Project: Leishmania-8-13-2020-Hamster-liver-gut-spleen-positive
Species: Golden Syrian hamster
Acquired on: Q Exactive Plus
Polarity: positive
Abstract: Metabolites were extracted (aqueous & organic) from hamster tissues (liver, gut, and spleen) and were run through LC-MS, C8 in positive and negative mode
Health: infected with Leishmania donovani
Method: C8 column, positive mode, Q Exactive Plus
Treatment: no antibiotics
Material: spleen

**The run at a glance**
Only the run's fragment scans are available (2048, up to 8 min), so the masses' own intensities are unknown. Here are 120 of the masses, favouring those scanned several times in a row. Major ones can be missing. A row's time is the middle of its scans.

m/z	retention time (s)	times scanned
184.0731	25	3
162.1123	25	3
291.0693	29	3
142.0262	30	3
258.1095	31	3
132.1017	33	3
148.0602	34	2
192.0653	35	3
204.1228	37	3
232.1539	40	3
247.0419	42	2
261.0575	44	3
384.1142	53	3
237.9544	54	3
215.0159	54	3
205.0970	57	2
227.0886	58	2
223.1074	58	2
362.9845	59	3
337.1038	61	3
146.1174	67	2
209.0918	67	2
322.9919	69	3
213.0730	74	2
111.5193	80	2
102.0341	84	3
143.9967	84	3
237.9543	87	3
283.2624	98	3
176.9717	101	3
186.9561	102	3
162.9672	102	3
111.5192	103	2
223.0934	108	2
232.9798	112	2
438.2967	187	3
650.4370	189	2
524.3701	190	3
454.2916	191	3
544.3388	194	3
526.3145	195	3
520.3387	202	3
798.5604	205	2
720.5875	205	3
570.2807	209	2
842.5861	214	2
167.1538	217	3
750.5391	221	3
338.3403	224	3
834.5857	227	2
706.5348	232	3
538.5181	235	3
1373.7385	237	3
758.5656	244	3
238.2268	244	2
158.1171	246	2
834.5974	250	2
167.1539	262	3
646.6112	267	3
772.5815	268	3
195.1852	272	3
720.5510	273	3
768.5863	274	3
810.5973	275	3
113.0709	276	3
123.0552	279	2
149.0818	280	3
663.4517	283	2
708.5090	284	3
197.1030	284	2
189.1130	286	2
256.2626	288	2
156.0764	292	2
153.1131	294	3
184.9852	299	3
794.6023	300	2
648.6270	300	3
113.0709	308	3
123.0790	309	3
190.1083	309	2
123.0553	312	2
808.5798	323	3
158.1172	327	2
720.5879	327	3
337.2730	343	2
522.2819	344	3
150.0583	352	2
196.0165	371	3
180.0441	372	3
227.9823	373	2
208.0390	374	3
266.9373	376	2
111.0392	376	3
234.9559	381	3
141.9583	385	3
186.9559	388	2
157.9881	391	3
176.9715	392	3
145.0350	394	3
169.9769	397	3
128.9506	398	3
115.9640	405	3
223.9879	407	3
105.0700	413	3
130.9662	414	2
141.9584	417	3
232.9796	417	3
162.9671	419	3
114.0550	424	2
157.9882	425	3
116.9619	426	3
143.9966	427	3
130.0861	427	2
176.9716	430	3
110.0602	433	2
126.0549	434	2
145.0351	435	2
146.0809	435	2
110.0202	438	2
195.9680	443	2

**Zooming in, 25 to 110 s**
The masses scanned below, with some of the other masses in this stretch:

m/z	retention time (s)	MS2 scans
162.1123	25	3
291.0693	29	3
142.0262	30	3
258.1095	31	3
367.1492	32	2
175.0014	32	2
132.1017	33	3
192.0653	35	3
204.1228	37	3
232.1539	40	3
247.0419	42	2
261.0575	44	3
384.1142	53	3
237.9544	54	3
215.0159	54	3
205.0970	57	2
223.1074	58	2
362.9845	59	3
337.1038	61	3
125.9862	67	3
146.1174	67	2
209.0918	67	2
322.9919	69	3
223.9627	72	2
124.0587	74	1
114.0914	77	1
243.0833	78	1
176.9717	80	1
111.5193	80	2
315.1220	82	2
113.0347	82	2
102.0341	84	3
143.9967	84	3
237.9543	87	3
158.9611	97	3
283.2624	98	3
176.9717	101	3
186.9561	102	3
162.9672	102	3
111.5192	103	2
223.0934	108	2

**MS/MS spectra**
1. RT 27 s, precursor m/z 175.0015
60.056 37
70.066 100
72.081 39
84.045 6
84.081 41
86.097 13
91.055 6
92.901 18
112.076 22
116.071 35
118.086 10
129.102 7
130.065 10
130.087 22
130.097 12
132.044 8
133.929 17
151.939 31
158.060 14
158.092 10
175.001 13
No confident formula. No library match.

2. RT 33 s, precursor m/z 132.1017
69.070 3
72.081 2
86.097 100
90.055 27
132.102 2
Mass differences fit C3H6 to 90.055, CH2O2 to 86.097. Tentatively Leucine, CC(C)CC(N)C(=O)O or a related isomer (C6H13NO2, [M+H]+). Class: Carboxylic acids and derivatives.

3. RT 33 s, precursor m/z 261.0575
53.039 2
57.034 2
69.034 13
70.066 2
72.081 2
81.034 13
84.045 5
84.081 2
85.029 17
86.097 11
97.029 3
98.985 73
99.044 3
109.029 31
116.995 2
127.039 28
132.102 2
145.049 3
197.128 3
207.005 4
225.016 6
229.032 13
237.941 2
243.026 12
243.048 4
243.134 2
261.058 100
Mass differences fit CH4O to 229.032. Fragments with one fitting formula: 109.029 C6H5O2+, 85.029 C4H5O2+, 81.034 C5H5O+, 69.034 C4H5O+. No confident formula. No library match.

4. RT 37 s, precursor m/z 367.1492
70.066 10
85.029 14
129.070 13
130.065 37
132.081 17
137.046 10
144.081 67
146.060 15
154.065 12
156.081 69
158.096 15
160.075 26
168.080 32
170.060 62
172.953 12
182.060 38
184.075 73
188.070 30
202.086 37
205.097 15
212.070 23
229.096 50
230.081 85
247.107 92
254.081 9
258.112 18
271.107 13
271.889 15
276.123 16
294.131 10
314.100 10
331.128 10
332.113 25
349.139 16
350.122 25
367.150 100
The ion at 184.075 would be the monomer if this is a proton-bound dimer. Mass differences fit H2O + NH3 to 332.113, C6H10O5 to 205.097. Fragments with one fitting formula: 158.096 C11H12N+, 156.081 C11H10N+, 144.081 C10H10N+, 132.081 C9H10N+, 130.065 C9H8N+. Possible markers: 130.065 (indole methylene). Tentative formulas, best first: C17H23N2O7+ 0.90; C18H27N2O2S2+ 0.08. The first would be C17H22N2O7 as [M+H]+. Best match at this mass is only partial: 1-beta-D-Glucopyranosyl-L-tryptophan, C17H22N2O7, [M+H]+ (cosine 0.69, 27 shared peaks).

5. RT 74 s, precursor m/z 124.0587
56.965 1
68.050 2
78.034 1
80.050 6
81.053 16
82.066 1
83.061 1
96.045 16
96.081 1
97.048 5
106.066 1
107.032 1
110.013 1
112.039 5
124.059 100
Mass differences fit HNCO to 81.053. No confident formula. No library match.

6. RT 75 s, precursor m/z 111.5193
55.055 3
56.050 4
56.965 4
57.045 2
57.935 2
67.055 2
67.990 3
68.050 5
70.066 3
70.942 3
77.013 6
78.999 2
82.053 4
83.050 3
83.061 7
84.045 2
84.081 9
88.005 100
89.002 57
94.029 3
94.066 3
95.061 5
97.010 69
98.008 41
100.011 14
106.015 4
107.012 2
No confident formula. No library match.

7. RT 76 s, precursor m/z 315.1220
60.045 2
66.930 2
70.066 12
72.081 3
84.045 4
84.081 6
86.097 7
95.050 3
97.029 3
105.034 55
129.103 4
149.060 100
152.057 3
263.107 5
Fragments with one fitting formula: 86.097 C5H12N+, 84.081 C5H10N+, 70.066 C4H8N+. No confident formula. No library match.

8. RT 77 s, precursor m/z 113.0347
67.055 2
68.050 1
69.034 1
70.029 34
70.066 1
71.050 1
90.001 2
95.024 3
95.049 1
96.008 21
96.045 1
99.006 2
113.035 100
Mass differences fit NH3 to 96.008, HNCO to 70.029. [M+H]+ of C4H4N2O2; best candidate, uncertain: Uracil, O=c1cc[nH]c(=O)[nH]1. Class: Diazines.
Structure candidates for C4H4N2O2 [M+H]+, most likely first: Uracil, O=c1cc[nH]c(=O)[nH]1: 0.66; other: 0.34

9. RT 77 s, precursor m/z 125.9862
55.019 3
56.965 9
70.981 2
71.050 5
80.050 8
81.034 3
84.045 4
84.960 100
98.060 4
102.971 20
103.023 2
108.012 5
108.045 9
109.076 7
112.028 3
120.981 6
Likely calcium adduct ion: CaC3H4NO2+.

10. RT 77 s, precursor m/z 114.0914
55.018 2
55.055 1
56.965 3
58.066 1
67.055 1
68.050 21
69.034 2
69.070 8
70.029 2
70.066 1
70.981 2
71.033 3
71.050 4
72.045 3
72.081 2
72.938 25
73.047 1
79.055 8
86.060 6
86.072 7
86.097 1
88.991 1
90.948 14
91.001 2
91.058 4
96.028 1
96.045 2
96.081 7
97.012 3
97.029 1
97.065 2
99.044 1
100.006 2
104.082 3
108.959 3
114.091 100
Mass differences fit H2O to 96.081, H2O + NH3 to 79.055, CH3NO to 69.070, C2H6O to 68.050. [M+H]+ of C6H11NO; best candidate, uncertain: Caprolactam, OC1=NCCCCC1.

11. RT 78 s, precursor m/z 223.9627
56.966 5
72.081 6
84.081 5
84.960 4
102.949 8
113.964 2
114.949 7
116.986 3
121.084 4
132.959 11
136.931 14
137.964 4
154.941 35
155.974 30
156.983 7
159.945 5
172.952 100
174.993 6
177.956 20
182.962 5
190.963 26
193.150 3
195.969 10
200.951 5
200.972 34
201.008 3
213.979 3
Reads as inorganic or metal-containing ion.

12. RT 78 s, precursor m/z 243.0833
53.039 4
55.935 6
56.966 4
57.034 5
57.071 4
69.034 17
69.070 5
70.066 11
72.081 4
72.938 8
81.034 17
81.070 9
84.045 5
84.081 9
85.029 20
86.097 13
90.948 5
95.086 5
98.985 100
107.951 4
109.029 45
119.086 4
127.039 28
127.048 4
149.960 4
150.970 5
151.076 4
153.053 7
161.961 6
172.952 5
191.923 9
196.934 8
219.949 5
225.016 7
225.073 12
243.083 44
Mass differences fit H2O to 225.073. Fragments with one fitting formula: 85.029 C4H5O2+, 81.070 C6H9+, 81.034 C5H5O+, 69.034 C4H5O+. No confident formula. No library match.

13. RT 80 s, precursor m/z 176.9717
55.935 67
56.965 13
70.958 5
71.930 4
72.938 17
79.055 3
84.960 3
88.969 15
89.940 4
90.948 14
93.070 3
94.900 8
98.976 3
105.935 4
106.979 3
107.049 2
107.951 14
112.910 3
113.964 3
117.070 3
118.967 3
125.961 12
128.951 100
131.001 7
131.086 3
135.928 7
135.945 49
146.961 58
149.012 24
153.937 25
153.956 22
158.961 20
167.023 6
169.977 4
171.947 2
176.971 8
Reads as inorganic or metal-containing ion.

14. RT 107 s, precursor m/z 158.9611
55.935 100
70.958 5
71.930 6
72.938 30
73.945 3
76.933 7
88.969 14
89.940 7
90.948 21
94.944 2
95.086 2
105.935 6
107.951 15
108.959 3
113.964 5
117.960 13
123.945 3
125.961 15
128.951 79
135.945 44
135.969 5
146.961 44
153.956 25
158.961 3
Reads as inorganic or metal-containing ion.

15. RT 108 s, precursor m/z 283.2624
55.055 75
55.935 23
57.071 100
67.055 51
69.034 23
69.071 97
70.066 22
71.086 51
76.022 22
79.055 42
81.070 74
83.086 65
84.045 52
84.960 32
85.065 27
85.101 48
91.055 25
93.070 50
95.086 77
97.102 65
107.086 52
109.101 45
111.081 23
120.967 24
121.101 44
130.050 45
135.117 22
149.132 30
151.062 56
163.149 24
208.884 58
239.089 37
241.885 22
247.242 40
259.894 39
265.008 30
Mass differences fit 2 H2O to 247.242. Fragments with one fitting formula: 95.086 C7H11+, 81.070 C6H9+, 69.071 C5H9+, 57.071 C4H9+, 55.055 C4H7+. No confident formula. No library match.

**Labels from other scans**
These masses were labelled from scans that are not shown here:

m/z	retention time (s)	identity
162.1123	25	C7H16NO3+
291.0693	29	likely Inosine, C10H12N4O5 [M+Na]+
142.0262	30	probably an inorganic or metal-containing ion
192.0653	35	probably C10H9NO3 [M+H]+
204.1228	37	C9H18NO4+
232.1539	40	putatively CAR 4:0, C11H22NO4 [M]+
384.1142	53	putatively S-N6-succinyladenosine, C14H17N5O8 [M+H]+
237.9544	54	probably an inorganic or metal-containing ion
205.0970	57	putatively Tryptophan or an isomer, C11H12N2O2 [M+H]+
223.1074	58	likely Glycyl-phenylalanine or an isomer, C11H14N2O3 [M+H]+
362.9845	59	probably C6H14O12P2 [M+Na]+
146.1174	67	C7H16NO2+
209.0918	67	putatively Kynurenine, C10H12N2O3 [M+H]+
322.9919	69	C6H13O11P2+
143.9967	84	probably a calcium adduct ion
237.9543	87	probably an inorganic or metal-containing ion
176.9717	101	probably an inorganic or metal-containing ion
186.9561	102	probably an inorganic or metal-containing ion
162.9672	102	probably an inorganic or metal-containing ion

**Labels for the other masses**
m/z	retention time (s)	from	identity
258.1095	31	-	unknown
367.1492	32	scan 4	unknown
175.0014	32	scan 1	unknown
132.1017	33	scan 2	tentatively Leucine or an isomer, C6H13NO2 [M+H]+
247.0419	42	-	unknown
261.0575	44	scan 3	unknown
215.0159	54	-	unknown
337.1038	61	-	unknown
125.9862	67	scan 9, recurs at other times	probably a calcium adduct ion (perhaps background, or a peak's tail)
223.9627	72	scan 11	probably an inorganic or metal-containing ion
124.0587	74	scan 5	unknown
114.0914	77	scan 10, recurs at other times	tentatively Caprolactam, C6H11NO [M+H]+, usually a lab contaminant (perhaps background, or a peak's tail)
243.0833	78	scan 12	unknown
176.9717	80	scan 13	probably an inorganic or metal-containing ion
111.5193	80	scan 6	unknown
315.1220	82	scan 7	unknown
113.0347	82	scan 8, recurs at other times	tentatively Uracil, C4H4N2O2 [M+H]+ (perhaps background, or a peak's tail)
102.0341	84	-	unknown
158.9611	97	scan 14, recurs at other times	probably an inorganic or metal-containing ion (perhaps background, or a peak's tail)
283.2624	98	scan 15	unknown
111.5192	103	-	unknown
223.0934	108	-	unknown